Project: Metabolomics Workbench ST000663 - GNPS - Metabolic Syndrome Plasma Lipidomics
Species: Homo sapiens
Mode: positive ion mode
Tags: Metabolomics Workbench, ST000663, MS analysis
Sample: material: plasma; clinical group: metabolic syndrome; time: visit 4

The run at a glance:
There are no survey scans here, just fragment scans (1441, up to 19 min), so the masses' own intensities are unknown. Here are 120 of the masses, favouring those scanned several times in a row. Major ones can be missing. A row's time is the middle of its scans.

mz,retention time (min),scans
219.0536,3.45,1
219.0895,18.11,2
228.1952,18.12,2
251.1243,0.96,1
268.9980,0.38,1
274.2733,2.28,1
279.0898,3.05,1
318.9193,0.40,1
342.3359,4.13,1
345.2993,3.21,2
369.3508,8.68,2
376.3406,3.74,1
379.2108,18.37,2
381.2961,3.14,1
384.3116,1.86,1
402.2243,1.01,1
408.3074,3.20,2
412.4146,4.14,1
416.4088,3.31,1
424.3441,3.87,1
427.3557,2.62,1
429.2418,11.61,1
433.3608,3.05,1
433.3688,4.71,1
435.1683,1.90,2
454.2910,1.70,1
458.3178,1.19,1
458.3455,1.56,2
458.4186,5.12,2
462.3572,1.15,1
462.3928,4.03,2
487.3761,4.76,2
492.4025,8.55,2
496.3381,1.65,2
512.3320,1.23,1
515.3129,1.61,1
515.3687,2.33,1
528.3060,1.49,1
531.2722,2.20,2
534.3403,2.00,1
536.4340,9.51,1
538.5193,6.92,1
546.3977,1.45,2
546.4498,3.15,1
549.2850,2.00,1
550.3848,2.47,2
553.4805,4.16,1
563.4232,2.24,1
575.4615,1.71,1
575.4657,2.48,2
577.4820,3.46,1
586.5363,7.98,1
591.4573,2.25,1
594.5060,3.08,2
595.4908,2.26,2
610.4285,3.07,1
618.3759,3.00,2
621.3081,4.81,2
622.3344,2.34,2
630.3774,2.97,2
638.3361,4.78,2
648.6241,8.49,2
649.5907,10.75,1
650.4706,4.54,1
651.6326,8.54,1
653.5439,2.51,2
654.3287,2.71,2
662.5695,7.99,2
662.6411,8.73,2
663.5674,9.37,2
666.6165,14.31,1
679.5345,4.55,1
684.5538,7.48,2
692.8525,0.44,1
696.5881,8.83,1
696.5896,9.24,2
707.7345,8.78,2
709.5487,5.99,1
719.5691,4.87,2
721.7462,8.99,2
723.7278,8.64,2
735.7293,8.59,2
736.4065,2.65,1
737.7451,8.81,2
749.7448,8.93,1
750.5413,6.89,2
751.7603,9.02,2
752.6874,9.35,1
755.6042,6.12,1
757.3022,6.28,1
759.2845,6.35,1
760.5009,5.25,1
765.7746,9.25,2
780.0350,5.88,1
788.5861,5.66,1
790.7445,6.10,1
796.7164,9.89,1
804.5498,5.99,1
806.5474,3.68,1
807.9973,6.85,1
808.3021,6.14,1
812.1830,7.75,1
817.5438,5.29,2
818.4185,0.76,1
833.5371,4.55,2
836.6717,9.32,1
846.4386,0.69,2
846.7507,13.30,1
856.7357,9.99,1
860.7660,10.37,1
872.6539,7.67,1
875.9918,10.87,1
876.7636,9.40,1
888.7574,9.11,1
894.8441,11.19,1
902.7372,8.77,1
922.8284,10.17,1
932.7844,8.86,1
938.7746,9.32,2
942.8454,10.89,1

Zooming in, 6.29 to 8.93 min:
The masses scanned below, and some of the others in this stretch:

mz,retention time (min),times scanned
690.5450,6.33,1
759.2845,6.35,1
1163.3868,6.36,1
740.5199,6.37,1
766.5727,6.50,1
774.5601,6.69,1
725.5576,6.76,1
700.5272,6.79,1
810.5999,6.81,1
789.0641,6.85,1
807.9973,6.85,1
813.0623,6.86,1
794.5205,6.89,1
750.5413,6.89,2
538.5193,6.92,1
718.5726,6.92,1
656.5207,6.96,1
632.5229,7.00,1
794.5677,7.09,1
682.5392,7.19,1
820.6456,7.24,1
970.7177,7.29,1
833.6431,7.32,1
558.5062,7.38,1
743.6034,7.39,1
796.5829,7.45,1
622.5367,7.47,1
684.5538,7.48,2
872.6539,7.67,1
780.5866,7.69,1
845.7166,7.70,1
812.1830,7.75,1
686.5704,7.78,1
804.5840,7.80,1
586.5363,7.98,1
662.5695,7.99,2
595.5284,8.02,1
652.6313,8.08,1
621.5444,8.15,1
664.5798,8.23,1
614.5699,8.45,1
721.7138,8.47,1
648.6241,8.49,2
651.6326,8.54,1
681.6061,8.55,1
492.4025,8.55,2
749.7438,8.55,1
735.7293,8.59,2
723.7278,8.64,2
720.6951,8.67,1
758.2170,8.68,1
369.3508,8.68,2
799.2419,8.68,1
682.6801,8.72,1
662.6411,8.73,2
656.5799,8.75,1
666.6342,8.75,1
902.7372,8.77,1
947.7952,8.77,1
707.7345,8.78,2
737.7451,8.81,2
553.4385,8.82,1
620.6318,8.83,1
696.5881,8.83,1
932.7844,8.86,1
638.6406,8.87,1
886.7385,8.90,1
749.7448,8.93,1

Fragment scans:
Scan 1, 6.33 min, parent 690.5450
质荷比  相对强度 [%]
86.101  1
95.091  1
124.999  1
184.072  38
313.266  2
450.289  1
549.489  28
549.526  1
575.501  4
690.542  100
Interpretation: Lipid PC O-30:1 (C38H76NO7P, [M+H]+); chains and positions are not fixed.
Peaks: 690.542: precursor; 575.501: C37H67O4+; 549.489: C35H65O4+; 184.072: C5H15NO4P+

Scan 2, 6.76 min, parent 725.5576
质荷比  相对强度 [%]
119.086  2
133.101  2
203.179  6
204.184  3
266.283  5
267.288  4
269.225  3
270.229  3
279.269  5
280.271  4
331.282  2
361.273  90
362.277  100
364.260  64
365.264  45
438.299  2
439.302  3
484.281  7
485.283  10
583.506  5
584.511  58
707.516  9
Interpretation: Formula candidates: C41H78N2O6P+, score 0.25.

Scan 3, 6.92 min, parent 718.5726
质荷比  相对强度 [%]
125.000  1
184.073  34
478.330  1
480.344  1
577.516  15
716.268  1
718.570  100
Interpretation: Lipid: PC O-32:1 (C40H80NO7P, [M+H]+).
Peaks: 718.570: precursor; 577.516: C37H69O4+; 184.073: C5H15NO4P+

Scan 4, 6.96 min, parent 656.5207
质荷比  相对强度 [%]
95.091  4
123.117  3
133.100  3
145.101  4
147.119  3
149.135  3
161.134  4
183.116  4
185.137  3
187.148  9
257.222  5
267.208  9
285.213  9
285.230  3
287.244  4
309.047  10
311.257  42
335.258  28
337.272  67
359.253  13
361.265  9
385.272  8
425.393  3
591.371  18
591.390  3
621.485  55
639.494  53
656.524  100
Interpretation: Lipid: DG 38:7 (C41H66O5, [M+NH4]+).
Peaks: 656.524: precursor; 639.494: C41H67O5+; 621.485: C41H65O4+; 385.272: C25H37O3+; 337.272: C21H37O3+; 335.258: C21H35O3+; 311.257: C19H35O3+; 187.148: C14H19+; 183.116: C14H15+; 145.101: C11H13+; 133.100: C10H13+; 123.117: C9H15+

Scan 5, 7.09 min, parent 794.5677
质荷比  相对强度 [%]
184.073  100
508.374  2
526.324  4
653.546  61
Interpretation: Ion formula C45H81NO8P+; adduct and structure open. Class: Glycerophospholipids.
Peaks: 184.073: C5H15NO4P+

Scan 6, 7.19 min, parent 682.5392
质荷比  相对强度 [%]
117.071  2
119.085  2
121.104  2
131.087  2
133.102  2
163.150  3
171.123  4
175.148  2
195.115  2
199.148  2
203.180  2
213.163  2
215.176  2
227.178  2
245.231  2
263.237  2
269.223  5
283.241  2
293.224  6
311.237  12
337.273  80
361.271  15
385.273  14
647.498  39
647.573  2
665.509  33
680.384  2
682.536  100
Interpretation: Ion formula probably C43H72NO5+.
Peaks: 682.536: precursor; 665.509: C43H69O5+; 647.498: C43H67O4+; 385.273: C25H37O3+; 361.271: C23H37O3+; 337.273: C21H37O3+; 311.237: C22H31O+; 293.224: C22H29+

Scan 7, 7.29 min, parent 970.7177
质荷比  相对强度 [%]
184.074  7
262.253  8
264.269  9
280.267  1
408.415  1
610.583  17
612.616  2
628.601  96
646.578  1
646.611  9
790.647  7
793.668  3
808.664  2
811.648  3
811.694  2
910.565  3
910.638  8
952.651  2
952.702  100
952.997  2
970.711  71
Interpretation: C54H100NO13+; most likely C54H99NO13 as [M+H]+. No structure assigned. Class: Sphingolipids.
Peaks: 970.711: precursor; 952.702: C54H98NO12+; 646.611: C42H80NO3+; 628.601: C42H78NO2+; 264.269: C18H34N+; 262.253: C18H32N+

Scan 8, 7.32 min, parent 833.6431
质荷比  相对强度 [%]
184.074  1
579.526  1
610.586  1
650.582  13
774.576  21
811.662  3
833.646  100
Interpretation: Likely the lipid SM 42:3;O2 (C47H91N2O6P, [M+Na]+).
Peaks: 833.646: precursor; 774.576: C44H82NNaO6P+

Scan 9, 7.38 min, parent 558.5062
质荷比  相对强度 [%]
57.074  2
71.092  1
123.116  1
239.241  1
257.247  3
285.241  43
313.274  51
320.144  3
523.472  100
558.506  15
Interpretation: Lipid: DG 14:0_16:0 (C33H64O5, [M+NH4]+). Branching and the place of the chain on the backbone are not determined.
Peaks: 558.506: precursor; 523.472: C33H63O4+; 313.274: C19H37O3+; 285.241: C17H33O3+

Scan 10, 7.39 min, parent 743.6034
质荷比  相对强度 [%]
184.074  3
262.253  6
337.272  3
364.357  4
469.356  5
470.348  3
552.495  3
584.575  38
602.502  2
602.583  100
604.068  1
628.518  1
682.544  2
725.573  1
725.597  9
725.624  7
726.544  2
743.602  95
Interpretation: Tentatively the lipid PE-Cer 40:2;O2 (C42H83N2O6P, [M+H]+).
Peaks: 743.602: precursor; 725.597: C42H82N2O5P+; 602.583: C40H76NO2+; 584.575: C40H74NO+; 469.356: C26H50N2O3P+; 364.357: C24H46NO+; 262.253: C18H32N+

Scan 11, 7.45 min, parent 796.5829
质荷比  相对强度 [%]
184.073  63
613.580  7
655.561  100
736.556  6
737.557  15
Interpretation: Ion formula C45H83NO8P+; adduct and structure open. Class: Glycerophospholipids.
Peaks: 184.073: C5H15NO4P+

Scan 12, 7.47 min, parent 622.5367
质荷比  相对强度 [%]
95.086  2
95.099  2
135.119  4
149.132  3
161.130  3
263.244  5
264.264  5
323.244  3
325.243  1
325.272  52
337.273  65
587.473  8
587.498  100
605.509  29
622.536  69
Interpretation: DG 17:1_18:2, C38H68O5, [M+NH4]+; diacylglycerol by its class-specific fragments. Chain lengths come from the fragments; sn-positions and double-bond positions are open.
Peaks: 622.536: precursor; 605.509: C38H69O5+; 337.273: C21H37O3+; 325.272: C20H37O3+

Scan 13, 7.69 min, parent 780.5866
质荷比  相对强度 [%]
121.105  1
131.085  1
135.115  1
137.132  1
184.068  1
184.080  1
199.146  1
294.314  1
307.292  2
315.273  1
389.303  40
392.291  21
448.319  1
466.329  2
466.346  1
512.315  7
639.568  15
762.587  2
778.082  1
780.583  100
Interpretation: C45H82NO7P, [M+H]+: PE O-40:5 or an isomer (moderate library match). Belongs to ether phosphatidylethanolamine.
Peaks: 780.583: precursor; 639.568: C43H75O3+; 512.315: C27H47NO6P+; 448.319: C23H47NO5P+; 392.291: C20H43NO4P+; 389.303: C25H41O3+; 294.314: C20H40N+; 137.132: C10H17+; 131.085: C10H11+

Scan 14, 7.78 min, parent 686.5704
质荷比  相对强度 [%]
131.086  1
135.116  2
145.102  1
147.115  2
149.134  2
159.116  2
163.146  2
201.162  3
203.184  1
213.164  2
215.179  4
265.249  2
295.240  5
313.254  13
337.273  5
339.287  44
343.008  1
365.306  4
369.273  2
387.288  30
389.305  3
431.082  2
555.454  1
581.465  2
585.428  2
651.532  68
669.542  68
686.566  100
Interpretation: Lipid: DG 18:1_22:5 (C43H72O5, [M+NH4]+).
Peaks: 686.566: precursor; 669.542: C43H73O5+; 651.532: C43H71O4+; 389.305: C25H41O3+; 387.288: C25H39O3+; 365.306: C23H41O3+; 339.287: C21H39O3+; 337.273: C21H37O3+; 313.254: C22H33O+; 295.240: C22H31+; 215.179: C16H23+; 201.162: C15H21+

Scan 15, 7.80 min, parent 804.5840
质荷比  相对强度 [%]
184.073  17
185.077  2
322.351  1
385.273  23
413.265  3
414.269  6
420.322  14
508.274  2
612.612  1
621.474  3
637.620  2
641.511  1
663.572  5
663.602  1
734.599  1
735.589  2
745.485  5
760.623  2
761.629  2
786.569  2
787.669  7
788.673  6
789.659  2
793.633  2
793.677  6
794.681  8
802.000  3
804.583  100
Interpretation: Ion formula C47H83NO7P+; adduct and structure open. Class: Glycerophospholipids.
Peaks: 804.583: precursor; 663.572: C45H75O3+; 420.322: C22H47NO4P+; 413.265: C19H42O7P+; 184.073: C5H15NO4P+

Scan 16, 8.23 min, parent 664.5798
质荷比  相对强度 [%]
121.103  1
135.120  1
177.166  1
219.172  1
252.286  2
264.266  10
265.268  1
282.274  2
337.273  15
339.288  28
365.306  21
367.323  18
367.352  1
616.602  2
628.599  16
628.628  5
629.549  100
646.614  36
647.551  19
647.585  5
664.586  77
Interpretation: Ion formula probably C41H78NO5+.
Peaks: 664.586: precursor; 629.549: C41H73O4+; 367.323: C23H43O3+; 365.306: C23H41O3+; 339.288: C21H39O3+; 337.273: C21H37O3+

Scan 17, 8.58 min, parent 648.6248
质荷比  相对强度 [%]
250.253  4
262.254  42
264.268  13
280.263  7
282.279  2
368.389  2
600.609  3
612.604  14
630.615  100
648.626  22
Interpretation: C42H82NO3+; most likely C42H81NO3 as [M+H]+. No structure assigned. Class: Sphingolipids.
Peaks: 648.626: precursor; 630.615: C42H80NO2+; 612.604: C42H78NO+; 280.263: C18H34NO+; 264.268: C18H34N+; 262.254: C18H32N+; 250.253: C17H32N+

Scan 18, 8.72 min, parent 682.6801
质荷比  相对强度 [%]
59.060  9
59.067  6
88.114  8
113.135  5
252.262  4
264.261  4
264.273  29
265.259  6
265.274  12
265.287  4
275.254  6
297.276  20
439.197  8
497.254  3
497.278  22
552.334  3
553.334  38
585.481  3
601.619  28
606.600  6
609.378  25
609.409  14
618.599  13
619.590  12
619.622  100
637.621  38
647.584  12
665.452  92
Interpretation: Neutral losses: C2H7N to 637.621. Fragments with one fitting formula: 59.060 C2H7N2+.

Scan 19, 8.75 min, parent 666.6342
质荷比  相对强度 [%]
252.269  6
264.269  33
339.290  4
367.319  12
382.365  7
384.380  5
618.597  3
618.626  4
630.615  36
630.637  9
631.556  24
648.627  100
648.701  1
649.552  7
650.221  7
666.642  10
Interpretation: Lipid Cer 42:1;O3 (C42H83NO4, [M+H]+); chains and positions are not fixed.
Peaks: 666.642: precursor; 648.627: C42H82NO3+; 630.615: C42H80NO2+; 382.365: C24H48NO2+; 367.319: C23H43O3+; 339.290: C21H39O3+; 264.269: C18H34N+; 252.269: C17H34N+

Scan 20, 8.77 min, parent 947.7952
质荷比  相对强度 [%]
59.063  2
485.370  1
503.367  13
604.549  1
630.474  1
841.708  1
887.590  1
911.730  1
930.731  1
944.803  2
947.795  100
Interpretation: Ion formula probably C57H107N2O8+. Another ion of the same compound would help confirm this.
Peaks: 947.795: precursor; 604.549: C35H74NO6+

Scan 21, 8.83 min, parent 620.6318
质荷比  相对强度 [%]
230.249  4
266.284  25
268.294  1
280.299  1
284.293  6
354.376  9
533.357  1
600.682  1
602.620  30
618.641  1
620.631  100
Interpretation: Ion formula C41H82NO2+; adduct and structure open. Class: Sphingolipids.
Peaks: 620.631: precursor; 602.620: C41H80NO+; 284.293: C18H38NO+; 266.284: C18H36N+; 230.249: C14H32NO+

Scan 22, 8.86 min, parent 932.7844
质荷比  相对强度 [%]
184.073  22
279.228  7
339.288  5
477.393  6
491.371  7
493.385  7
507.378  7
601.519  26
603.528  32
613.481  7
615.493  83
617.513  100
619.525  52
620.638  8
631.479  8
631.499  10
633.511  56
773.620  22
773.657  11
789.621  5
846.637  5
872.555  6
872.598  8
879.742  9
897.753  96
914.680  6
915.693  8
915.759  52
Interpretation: Ion formula C57H106NO8+; adduct and structure open. Class: Glycerolipids.
Peaks: 915.759: C57H103O8+; 897.753: C57H101O7+; 879.742: C57H99O6+; 789.621: C48H85O8+; 773.657: C48H87NO6+•; 773.620: C47H83NO7+•; 633.511: C39H69O6+; 619.525: C39H71O5+; 617.513: C39H69O5+; 601.519: C39H69O4+; 491.371: C30H51O5+; 477.393: C30H53O4+; 339.288: C21H39O3+

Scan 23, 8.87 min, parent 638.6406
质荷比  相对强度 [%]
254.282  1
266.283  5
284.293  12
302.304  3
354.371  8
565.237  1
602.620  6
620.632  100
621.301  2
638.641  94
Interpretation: Likely the lipid Cer 41:0;O2 (C41H83NO3, [M+H]+).
Peaks: 638.641: precursor; 620.632: C41H82NO2+; 602.620: C41H80NO+; 354.371: C23H48NO+; 284.293: C18H38NO+; 266.283: C18H36N+

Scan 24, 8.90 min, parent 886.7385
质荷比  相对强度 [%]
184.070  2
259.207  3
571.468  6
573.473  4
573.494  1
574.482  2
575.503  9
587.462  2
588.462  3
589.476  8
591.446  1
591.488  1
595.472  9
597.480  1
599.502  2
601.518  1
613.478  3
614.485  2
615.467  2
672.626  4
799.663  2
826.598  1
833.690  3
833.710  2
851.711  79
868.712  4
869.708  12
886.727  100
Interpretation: Ion formula probably C55H100NO7+.
Peaks: 851.711: C55H95O6+; 672.626: C44H82NO3+; 588.462: C36H62NO5+; 575.503: C37H67O4+; 573.473: C33H65O7+; 571.468: C37H63O4+

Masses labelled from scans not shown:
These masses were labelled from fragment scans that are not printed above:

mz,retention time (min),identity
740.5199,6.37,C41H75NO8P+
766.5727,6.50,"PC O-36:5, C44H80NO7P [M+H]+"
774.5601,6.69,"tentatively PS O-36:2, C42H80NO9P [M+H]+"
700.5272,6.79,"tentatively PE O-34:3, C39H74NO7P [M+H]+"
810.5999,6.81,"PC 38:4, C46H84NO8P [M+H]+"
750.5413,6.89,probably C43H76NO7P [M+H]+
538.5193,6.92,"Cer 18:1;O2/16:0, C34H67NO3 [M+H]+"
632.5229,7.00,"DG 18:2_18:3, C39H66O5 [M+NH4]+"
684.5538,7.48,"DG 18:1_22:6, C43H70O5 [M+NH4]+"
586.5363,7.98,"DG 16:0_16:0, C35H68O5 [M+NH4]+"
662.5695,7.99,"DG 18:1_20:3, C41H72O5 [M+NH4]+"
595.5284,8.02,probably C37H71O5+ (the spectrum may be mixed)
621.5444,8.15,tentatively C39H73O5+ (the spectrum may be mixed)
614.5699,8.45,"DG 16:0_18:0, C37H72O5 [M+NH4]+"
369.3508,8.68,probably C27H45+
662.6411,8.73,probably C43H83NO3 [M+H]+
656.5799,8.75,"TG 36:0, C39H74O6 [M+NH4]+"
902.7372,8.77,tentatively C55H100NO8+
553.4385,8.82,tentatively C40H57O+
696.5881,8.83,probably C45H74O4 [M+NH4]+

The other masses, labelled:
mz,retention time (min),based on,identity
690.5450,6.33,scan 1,"PC O-30:1, C38H76NO7P [M+H]+"
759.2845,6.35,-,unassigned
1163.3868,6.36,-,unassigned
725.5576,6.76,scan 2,unassigned
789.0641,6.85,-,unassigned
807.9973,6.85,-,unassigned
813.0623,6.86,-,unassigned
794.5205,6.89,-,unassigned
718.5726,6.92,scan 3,"PC O-32:1, C40H80NO7P [M+H]+"
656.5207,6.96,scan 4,"DG 38:7, C41H66O5 [M+NH4]+"
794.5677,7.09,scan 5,C45H81NO8P+
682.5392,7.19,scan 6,tentatively C43H72NO5+
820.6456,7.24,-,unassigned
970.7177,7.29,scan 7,probably C54H99NO13 [M+H]+
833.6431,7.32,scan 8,"likely SM 42:3;O2, C47H91N2O6P [M+Na]+"
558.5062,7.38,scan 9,"DG 14:0_16:0, C33H64O5 [M+NH4]+"
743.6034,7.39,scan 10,"tentatively PE-Cer 40:2;O2, C42H83N2O6P [M+H]+"
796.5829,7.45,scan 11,C45H83NO8P+
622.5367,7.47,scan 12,"DG 17:1_18:2, C38H68O5 [M+NH4]+"
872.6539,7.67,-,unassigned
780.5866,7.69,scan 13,"tentatively PE O-40:5 or an isomer, C45H82NO7P [M+H]+"
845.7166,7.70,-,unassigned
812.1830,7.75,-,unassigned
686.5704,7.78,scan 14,"DG 18:1_22:5, C43H72O5 [M+NH4]+"
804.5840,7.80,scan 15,C47H83NO7P+
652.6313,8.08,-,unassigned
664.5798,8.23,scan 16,tentatively C41H78NO5+
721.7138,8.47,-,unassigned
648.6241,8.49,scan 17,probably C42H81NO3 [M+H]+
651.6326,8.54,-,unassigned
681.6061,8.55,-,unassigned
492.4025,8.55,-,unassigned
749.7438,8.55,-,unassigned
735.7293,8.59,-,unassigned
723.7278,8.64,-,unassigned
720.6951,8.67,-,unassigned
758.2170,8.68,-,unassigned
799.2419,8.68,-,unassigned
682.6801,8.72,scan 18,unassigned
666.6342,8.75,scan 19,"Cer 42:1;O3, C42H83NO4 [M+H]+"
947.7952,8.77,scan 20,tentatively C57H107N2O8+
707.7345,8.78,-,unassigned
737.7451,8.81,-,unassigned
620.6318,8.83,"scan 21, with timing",probably [M+H-H2O]+ of the molecule that gives 638.6406 (likely Cer 41:0;O2)
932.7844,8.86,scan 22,C57H106NO8+
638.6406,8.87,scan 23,"likely Cer 41:0;O2, C41H83NO3 [M+H]+"
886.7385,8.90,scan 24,tentatively C55H100NO7+
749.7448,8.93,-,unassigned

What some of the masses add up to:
- At 8.87 min, 2 masses probably come from one molecule, likely Cer 41:0;O2 (C41H83NO3): 638.6406 [M+H]+ and 620.6318 [M+H-H2O]+.